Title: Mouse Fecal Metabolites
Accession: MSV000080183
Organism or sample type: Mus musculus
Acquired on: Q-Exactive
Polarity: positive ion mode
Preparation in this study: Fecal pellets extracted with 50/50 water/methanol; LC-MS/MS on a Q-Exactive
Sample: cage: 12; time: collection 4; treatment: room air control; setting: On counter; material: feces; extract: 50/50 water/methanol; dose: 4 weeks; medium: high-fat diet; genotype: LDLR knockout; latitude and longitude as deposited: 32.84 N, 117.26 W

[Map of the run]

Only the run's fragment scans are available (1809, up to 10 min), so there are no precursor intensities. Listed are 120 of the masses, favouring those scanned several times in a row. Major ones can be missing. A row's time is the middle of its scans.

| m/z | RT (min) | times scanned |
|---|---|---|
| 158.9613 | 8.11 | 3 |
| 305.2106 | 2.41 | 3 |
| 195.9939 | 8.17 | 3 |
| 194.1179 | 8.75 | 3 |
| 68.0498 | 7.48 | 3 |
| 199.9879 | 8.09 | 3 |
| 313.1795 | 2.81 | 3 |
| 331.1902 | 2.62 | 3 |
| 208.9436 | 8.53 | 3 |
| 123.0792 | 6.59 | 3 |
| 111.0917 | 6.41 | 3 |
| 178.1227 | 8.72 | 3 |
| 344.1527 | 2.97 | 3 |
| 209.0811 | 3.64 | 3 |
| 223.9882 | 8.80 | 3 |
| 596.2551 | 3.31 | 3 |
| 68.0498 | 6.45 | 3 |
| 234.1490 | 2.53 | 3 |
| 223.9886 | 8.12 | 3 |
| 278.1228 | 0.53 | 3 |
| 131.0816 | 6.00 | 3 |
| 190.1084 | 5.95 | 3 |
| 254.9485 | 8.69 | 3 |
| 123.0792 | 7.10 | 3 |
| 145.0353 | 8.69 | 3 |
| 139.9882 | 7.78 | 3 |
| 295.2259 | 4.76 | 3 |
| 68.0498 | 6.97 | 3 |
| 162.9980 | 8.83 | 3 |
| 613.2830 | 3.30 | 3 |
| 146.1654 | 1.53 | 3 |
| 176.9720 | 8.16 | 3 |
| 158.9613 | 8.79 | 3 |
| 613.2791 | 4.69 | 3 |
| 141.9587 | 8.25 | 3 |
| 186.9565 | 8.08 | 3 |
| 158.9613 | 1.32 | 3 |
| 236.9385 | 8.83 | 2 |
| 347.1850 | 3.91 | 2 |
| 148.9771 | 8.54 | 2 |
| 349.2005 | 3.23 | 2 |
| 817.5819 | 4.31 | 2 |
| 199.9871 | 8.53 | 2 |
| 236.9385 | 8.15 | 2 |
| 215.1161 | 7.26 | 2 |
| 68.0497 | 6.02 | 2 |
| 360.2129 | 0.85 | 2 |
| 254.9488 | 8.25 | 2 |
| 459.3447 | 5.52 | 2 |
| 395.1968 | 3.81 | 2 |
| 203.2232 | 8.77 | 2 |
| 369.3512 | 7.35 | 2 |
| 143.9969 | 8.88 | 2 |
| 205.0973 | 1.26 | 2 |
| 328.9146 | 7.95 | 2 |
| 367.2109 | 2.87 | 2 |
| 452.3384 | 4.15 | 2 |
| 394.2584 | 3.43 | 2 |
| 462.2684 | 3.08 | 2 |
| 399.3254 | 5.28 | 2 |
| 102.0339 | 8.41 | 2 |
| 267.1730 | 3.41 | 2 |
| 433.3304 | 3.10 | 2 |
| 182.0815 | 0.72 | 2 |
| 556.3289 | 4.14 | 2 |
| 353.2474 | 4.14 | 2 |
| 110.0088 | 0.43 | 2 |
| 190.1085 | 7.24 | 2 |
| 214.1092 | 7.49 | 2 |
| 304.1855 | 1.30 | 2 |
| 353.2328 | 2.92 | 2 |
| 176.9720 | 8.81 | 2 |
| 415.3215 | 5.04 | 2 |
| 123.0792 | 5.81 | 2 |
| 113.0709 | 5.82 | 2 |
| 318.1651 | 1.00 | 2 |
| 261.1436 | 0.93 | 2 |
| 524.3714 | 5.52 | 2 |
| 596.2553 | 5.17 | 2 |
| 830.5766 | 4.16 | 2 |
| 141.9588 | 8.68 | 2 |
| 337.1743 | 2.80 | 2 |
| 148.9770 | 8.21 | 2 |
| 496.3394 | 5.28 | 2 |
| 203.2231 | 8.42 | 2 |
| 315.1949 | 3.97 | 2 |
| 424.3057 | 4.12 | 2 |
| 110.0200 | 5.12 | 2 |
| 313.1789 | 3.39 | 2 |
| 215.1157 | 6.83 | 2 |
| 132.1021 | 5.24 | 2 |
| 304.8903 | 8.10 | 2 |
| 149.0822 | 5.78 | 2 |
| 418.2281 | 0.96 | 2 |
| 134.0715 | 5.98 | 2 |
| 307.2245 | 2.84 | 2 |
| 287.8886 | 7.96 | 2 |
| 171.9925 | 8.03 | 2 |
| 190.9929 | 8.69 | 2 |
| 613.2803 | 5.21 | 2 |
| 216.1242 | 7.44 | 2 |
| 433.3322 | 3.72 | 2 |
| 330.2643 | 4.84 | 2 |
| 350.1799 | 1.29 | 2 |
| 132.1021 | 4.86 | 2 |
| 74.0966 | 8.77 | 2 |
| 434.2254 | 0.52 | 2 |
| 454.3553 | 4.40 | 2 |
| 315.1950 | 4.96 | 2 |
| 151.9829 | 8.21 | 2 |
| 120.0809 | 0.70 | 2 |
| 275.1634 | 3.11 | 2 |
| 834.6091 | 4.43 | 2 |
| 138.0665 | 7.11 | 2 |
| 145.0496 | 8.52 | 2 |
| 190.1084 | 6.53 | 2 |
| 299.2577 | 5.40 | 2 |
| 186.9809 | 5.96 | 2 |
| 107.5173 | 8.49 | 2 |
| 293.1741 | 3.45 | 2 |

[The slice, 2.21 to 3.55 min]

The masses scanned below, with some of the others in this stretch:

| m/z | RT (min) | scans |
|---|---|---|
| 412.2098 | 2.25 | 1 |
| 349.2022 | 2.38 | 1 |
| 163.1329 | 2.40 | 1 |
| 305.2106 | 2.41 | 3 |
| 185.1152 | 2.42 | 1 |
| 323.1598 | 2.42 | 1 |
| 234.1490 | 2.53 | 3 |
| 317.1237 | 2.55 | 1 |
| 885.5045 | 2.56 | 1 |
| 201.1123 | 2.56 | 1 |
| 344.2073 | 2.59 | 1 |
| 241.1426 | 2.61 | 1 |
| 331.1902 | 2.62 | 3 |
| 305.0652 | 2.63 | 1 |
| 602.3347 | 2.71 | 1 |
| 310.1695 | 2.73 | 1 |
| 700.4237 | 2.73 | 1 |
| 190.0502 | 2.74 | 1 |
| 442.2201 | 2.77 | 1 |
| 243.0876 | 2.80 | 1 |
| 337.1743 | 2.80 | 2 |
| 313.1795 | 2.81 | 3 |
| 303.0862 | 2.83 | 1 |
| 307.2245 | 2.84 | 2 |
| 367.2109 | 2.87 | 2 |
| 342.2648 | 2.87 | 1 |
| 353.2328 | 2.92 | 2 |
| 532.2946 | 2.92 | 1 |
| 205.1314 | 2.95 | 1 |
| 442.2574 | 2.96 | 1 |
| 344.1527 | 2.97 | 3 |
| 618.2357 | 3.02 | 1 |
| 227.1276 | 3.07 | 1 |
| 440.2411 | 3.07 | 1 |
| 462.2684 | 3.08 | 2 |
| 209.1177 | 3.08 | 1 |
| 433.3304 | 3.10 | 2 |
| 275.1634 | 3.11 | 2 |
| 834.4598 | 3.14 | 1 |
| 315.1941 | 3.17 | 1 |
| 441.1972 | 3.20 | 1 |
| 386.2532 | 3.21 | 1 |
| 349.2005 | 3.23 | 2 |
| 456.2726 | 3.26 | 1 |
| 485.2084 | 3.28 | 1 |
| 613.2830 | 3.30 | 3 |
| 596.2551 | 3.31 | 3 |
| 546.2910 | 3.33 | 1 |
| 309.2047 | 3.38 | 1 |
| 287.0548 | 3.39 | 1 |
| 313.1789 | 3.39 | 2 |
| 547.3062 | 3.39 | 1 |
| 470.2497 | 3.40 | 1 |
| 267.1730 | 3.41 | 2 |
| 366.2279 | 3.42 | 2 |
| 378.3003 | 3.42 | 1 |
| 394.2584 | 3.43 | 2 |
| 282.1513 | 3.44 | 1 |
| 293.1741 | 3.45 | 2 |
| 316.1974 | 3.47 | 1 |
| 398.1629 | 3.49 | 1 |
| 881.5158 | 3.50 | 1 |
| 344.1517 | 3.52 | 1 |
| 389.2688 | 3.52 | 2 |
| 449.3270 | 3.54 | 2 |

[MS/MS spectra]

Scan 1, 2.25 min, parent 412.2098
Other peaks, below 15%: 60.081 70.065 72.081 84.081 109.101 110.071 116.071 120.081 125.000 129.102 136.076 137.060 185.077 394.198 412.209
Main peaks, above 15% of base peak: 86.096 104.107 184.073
Tentatively the lipid LPC 9:1;O (C17H34NO8P, [M+H]+).
Peak assignments: 412.209: C17H35NO8P+ precursor; 184.073: C5H15NO4P+; 137.060: C8H9O2+; 136.076: C8H10NO+; 125.000: C2H6O4P+; 120.081: C8H10N+; 104.107: C5H14NO+; 86.096: C5H12N+; 84.081: C5H10N+; 72.081: C4H10N+; 70.065: C4H8N+

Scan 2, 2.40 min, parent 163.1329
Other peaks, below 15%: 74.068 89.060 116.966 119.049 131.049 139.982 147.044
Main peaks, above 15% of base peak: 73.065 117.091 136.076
[M+H]+ of C8H18O3, probably Diethylene glycol diethyl ether, CCOCCOCCOCC.
Chance of each structure for C8H18O3 [M+H]+: Diethylene glycol diethyl ether, CCOCCOCCOCC 0.72; not listed 0.28
Peak assignments: 117.091: C6H13O2+; 89.060: C4H9O2+ (*OCCOCC); 73.065: C4H9O+ (*CCOCC)

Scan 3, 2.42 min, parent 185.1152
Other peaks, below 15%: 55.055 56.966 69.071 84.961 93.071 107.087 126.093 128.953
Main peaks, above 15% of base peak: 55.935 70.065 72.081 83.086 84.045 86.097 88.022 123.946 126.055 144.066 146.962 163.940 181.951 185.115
Comes out with scan 2, and together they fit one molecule, C8H18O3, as [M+H]+ there and [M+Na]+ here. From this scan alone: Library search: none. Formula: undetermined.

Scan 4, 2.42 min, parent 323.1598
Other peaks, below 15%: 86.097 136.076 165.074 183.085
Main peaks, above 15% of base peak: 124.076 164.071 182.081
Ion formula probably C16H23N2O5+.
Peak assignments: 182.081: C9H12NO3+; 164.071: C9H10NO2+; 136.076: C8H10NO+; 124.076: C7H10NO+; 86.097: C5H12N+

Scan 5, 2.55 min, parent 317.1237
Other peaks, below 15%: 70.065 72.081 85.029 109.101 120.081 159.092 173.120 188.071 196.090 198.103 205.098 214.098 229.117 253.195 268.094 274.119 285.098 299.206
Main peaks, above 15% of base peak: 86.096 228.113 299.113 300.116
Ion C15H17N4O4+, likely [M+H]+ of C15H16N4O4; structure open.
Peak assignments: 299.113: C15H15N4O3+; 285.098: C14H13N4O3+; 274.119: C14H16N3O3+; 228.113: C13H14N3O+; 214.098: C12H12N3O+; 205.098: C11H13N2O2+; 198.103: C12H12N3+; 188.071: C11H10NO2+; 159.092: C10H11N2+; 120.081: C8H10N+; 86.096: C5H12N+; 85.029: C4H5O2+; 72.081: C4H10N+; 70.065: C4H8N+

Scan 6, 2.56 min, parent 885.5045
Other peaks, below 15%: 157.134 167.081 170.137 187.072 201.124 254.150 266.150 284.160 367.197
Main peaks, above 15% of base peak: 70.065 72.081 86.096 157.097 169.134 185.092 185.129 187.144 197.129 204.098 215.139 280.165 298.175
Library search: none. Formula: undetermined. Small ions: 86.096 C5H12N+, 72.081 C4H10N+, 70.065 C4H8N+. Commonly read as 86.096 (leucine or isoleucine immonium), 70.065 (proline immonium), though other structures fit.

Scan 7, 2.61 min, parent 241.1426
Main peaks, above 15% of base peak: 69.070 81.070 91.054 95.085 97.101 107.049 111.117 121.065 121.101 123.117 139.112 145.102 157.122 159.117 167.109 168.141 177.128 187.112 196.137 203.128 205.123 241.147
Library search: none. Formula: undetermined. Neutral losses: 2 H2O to 205.123, 3 H2O to 187.112, CH2O2 + H2O to 177.128, C6H10O4 to 95.085. Small ions: 123.117 C9H15+, 111.117 C8H15+, 97.101 C7H13+, 95.085 C7H11+, 91.054 C7H7+, 81.070 C6H9+, 69.070 C5H9+. Commonly read as 91.054 (benzyl or tropylium), though other structures fit.

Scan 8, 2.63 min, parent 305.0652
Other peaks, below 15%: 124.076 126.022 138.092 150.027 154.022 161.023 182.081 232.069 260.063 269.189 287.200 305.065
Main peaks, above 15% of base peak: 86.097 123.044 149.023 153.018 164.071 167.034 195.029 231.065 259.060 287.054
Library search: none. Formula: undetermined. Neutral losses: H2O to 287.054, CH2O2 to 259.060, C2H2O3 to 231.065. Small ions: 86.097 C5H12N+. Commonly read as 86.097 (leucine or isoleucine immonium), though other structures fit.

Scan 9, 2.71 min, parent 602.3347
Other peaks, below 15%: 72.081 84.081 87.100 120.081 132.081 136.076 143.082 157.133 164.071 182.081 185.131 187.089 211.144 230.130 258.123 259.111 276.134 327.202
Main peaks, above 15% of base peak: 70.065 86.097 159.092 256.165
Ion C29H44N7O7+, likely [M+H]+ of C29H43N7O7; structure open.
Chance of each structure for C29H43N7O7 [M+H]+: CC(C)CC(NC(=O)C(C)NC(=O)C(C)N)C(=O)NC(C)C(=O)NC(Cc1c[nH]c2ccccc12)C(=O)NC(C)C(=O)O (in silico) 0.17; not listed 0.83
Peak assignments: 327.202: C15H27N4O4+; 276.134: C14H18N3O3+; 259.111: C19H15O+; 258.123: C14H16N3O2+; 256.165: C12H22N3O3+; 211.144: C11H19N2O2+; 185.131: C14H17+; 182.081: C9H12NO3+; 164.071: C9H10NO2+; 159.092: C10H11N2+; 157.133: C8H17N2O+; 143.082: C6H11N2O2+; 136.076: C8H10NO+; 132.081: C9H10N+; 120.081: C8H10N+; 86.097: C5H12N+; 84.081: C5H10N+; 72.081: C4H10N+; 70.065: C4H8N+

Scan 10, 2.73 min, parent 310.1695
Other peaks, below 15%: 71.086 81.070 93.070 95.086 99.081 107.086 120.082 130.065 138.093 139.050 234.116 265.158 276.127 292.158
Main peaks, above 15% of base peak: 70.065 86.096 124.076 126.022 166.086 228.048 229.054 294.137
Ion formula probably C13H28NO5S+. This ion alone may not settle the call.
Peak assignments: 294.137: C12H24NO5S+; 292.158: C13H26NO4S+; 276.127: C12H22NO4S+; 234.116: C10H20NO3S+; 166.086: C9H12NO2+; 130.065: C9H8N+; 126.022: C2H8NO3S+; 124.076: C7H10NO+; 107.086: C8H11+; 99.081: C6H11O+; 95.086: C7H11+; 93.070: C7H9+; 86.096: C5H12N+; 81.070: C6H9+; 71.086: C5H11+; 70.065: C4H8N+

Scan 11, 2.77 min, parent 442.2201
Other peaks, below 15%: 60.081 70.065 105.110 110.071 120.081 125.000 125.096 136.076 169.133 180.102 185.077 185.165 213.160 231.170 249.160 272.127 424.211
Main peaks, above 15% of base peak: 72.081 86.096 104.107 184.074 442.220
Tentatively the lipid LPC 10:1;O2 (C18H36NO9P, [M+H]+).
Peak assignments: 442.220: C18H37NO9P+ precursor; 272.127: C9H23NO6P+; 184.074: C5H15NO4P+; 136.076: C8H10NO+; 125.000: C2H6O4P+; 120.081: C8H10N+; 104.107: C5H14NO+; 86.096: C5H12N+; 72.081: C4H10N+; 70.065: C4H8N+; 60.081: C3H10N+

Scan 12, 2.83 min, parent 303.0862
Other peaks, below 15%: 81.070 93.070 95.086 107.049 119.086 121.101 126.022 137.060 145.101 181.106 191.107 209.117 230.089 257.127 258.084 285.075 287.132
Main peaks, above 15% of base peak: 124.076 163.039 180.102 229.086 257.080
The ion is C16H15O6+. Some main peaks are unassigned, so the spectrum may be mixed.

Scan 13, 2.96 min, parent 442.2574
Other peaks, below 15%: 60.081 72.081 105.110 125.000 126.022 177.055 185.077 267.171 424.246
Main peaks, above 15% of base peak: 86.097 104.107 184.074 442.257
Tentatively the lipid LPC 11:0;O (C19H40NO8P, [M+H]+).
Peak assignments: 442.257: C19H41NO8P+ precursor; 424.246: C19H39NO7P+; 184.074: C5H15NO4P+; 177.055: C10H9O3+; 125.000: C2H6O4P+; 104.107: C5H14NO+; 86.097: C5H12N+; 60.081: C3H10N+

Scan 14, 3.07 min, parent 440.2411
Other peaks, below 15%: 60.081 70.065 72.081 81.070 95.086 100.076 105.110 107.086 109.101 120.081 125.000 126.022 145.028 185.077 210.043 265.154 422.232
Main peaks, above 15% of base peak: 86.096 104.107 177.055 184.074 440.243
Tentatively the lipid PC 11:0 (C19H38NO8P, [M+H]+).
Peak assignments: 440.243: C19H39NO8P+ precursor; 422.232: C19H37NO7P+; 265.154: C12H26O4P+; 184.074: C5H15NO4P+; 177.055: C10H9O3+; 125.000: C2H6O4P+; 120.081: C8H10N+; 104.107: C5H14NO+; 95.086: C7H11+; 86.096: C5H12N+; 72.081: C4H10N+; 70.065: C4H8N+; 60.081: C3H10N+

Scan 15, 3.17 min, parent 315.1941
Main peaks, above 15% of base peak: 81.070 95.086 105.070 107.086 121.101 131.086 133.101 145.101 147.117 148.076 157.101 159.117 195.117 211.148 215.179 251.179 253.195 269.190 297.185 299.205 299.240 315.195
The ion is C20H27O3+.
Peak assignments: 315.195: C20H27O3+ precursor; 297.185: C20H25O2+; 269.190: C19H25O+; 253.195: C19H25+; 251.179: C19H23+; 215.179: C16H23+; 211.148: C16H19+; 195.117: C15H15+; 159.117: C12H15+; 157.101: C12H13+; 147.117: C11H15+; 145.101: C11H13+; 133.101: C10H13+; 131.086: C10H11+; 107.086: C8H11+; 105.070: C8H9+; 95.086: C7H11+; 81.070: C6H9+

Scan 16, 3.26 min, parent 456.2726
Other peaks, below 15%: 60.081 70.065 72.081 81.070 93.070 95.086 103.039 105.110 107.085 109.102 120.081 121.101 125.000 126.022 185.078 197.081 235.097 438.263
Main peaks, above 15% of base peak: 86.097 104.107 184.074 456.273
Tentatively the lipid LPC 12:0;O (C20H42NO8P, [M+H]+).
Peak assignments: 456.273: C20H43NO8P+ precursor; 438.263: C20H41NO7P+; 184.074: C5H15NO4P+; 125.000: C2H6O4P+; 104.107: C5H14NO+; 86.097: C5H12N+; 60.081: C3H10N+

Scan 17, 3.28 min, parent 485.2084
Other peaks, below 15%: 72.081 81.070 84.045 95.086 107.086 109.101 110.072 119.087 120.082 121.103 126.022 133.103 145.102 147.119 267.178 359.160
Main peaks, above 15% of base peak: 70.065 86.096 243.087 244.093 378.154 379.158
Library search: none. Formula: undetermined. Small ions: 145.102 C11H13+, 109.101 C8H13+, 107.086 C8H11+, 95.086 C7H11+, 86.096 C5H12N+, 84.045 C4H6NO+, 81.070 C6H9+, 72.081 C4H10N+, 70.065 C4H8N+. Commonly read as 86.096 (leucine or isoleucine immonium), 70.065 (proline immonium), though other structures fit.

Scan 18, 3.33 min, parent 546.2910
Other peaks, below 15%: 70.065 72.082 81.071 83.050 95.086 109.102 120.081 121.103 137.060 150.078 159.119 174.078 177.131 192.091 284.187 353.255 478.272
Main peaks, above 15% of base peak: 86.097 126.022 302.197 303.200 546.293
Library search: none. Formula: undetermined. Small ions: 120.081 C8H10N+, 95.086 C7H11+, 86.097 C5H12N+, 72.082 C4H10N+, 70.065 C4H8N+. Commonly read as 86.097 (leucine or isoleucine immonium), though other structures fit.

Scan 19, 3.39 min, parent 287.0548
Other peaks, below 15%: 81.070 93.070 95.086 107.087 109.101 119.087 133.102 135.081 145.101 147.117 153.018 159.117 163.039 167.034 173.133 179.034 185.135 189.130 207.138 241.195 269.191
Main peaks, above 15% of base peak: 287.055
The ion is C15H11O6+.

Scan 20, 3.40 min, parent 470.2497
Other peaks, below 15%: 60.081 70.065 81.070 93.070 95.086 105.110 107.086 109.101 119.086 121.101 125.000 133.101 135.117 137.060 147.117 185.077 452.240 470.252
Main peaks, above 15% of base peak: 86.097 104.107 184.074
Tentatively the lipid LPC 12:1;O2 (C20H40NO9P, [M+H]+).
Peak assignments: 470.252: C20H41NO9P+ precursor; 184.074: C5H15NO4P+; 125.000: C2H6O4P+; 104.107: C5H14NO+; 86.097: C5H12N+; 60.081: C3H10N+

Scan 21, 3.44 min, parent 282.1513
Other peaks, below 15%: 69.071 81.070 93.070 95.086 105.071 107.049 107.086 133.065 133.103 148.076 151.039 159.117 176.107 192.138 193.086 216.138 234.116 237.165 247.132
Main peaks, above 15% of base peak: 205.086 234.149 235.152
Ion formula probably C15H24NO2S+.
Peak assignments: 234.149: C14H20NO2+; 216.138: C14H18NO+; 192.138: C12H18NO+; 176.107: C11H14NO+; 159.117: C12H15+; 148.076: C9H10NO+; 133.065: C9H9O+; 107.086: C8H11+; 107.049: C7H7O+; 93.070: C7H9+; 81.070: C6H9+

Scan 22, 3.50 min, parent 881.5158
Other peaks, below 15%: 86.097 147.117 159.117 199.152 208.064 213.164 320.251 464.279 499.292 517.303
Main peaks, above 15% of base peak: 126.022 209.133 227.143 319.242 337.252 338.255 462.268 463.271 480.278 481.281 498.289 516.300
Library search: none. Formula: undetermined. Small ions: 159.117 C12H15+, 147.117 C11H15+, 86.097 C5H12N+.

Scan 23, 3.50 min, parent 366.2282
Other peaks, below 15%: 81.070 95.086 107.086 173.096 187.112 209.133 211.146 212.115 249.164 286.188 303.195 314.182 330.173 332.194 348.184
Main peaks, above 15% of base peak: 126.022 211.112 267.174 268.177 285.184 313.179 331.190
Ion C20H32NO5+, likely [M+NH4]+ of C20H28O5; structure open.
Peak assignments: 331.190: C20H27O4+; 313.179: C20H25O3+; 285.184: C19H25O2+; 267.174: C19H23O+; 249.164: C19H21+; 173.096: C12H13O+; 95.086: C7H11+; 81.070: C6H9+

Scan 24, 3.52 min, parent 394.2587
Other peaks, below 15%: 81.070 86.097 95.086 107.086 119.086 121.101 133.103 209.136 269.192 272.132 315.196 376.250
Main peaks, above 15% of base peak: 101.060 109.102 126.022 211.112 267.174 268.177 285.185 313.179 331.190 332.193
The ion is C22H36NO5+.
Peak assignments: 376.250: C22H34NO4+; 331.190: C20H27O4+; 315.196: C20H27O3+; 313.179: C20H25O3+; 285.185: C19H25O2+; 267.174: C19H23O+; 211.112: C15H15O+; 119.086: C9H11+; 109.102: C8H13+; 107.086: C8H11+; 101.060: C5H9O2+; 95.086: C7H11+; 81.070: C6H9+

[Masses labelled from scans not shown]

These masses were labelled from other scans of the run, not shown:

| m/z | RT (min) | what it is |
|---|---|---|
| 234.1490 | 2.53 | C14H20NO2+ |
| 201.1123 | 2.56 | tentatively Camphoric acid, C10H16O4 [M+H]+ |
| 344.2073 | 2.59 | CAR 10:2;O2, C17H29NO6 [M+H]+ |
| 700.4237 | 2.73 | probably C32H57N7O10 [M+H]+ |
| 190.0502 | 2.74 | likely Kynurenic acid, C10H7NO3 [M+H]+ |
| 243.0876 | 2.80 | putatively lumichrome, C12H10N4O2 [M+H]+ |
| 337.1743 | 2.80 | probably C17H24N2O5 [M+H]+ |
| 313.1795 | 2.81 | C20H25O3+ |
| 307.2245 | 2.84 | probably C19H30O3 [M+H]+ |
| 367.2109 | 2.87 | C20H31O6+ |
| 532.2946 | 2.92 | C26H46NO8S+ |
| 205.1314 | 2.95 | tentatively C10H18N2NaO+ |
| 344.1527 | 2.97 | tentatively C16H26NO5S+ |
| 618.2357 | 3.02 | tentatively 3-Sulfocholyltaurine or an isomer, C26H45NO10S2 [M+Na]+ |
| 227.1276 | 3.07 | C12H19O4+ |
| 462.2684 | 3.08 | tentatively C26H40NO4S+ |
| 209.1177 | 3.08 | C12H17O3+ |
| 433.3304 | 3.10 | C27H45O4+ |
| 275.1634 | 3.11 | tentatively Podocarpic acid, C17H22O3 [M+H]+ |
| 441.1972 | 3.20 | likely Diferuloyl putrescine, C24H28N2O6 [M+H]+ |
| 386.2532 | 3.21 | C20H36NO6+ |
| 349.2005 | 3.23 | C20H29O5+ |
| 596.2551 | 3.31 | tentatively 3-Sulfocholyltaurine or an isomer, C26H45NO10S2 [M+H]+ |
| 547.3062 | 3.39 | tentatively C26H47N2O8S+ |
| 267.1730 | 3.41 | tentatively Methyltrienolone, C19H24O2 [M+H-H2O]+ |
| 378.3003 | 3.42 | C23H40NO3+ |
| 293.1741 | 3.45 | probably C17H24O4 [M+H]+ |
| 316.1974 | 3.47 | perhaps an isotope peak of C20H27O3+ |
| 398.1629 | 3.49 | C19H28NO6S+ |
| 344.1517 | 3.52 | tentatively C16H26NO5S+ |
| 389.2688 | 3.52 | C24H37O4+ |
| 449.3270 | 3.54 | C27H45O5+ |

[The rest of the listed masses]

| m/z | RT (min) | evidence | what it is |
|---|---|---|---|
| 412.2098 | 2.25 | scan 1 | tentatively LPC 9:1;O, C17H34NO8P [M+H]+ |
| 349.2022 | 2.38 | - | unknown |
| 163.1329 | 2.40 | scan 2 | likely Diethylene glycol diethyl ether, C8H18O3 [M+H]+, usually a lab contaminant |
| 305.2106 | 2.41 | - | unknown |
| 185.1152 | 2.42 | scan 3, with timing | probably [M+Na]+ of the molecule that gives 163.1329 (likely Diethylene glycol diethyl ether), usually a lab contaminant |
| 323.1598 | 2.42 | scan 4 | tentatively C16H23N2O5+ |
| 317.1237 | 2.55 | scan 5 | probably C15H16N4O4 [M+H]+ |
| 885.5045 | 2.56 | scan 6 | unknown |
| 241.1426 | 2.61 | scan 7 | unknown |
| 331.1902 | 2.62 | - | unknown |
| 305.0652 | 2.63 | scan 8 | unknown |
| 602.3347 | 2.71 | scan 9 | probably C29H43N7O7 [M+H]+ |
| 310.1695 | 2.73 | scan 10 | tentatively C13H28NO5S+ |
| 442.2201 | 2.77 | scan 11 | tentatively LPC 10:1;O2, C18H36NO9P [M+H]+ |
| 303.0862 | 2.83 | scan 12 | probably C16H15O6+ (the spectrum may be mixed) |
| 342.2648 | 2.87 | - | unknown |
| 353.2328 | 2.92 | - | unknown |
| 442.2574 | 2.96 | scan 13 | tentatively LPC 11:0;O, C19H40NO8P [M+H]+ |
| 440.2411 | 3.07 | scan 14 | tentatively PC 11:0, C19H38NO8P [M+H]+ |
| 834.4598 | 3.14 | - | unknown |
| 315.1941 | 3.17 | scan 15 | C20H27O3+ |
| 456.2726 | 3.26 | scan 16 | tentatively LPC 12:0;O, C20H42NO8P [M+H]+ |
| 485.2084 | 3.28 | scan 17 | unknown |
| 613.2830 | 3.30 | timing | probably [M+NH4]+ of the molecule that gives 596.2551 (tentatively 3-Sulfocholyltaurine or an isomer) |
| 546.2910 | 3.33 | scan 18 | unknown |
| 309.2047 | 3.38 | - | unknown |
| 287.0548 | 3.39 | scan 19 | probably C15H11O6+ |
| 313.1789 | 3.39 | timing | probably [M+H-2H2O]+ of the molecule that gives 366.2279 (C20H28O5) |
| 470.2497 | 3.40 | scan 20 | tentatively LPC 12:1;O2, C20H40NO9P [M+H]+ |
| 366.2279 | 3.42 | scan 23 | probably C20H28O5 [M+NH4]+ |
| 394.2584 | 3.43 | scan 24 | C22H36NO5+ |
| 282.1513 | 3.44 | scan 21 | tentatively C15H24NO2S+ |
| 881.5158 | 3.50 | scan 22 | unknown |

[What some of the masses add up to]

- At 2.40 min, 2 masses probably come from one molecule, likely Diethylene glycol diethyl ether (C8H18O3), usually a lab contaminant: 163.1329 [M+H]+ and 185.1152 [M+Na]+.
- At 3.31 min, 2 masses probably come from one molecule, tentatively 3-Sulfocholyltaurine or an isomer (C26H45NO10S2): 596.2551 [M+H]+ and 613.2830 [M+NH4]+.
- At 3.42 min, 2 masses probably come from one molecule, C20H28O5: 366.2279 [M+NH4]+ and 313.1789 [M+H-2H2O]+.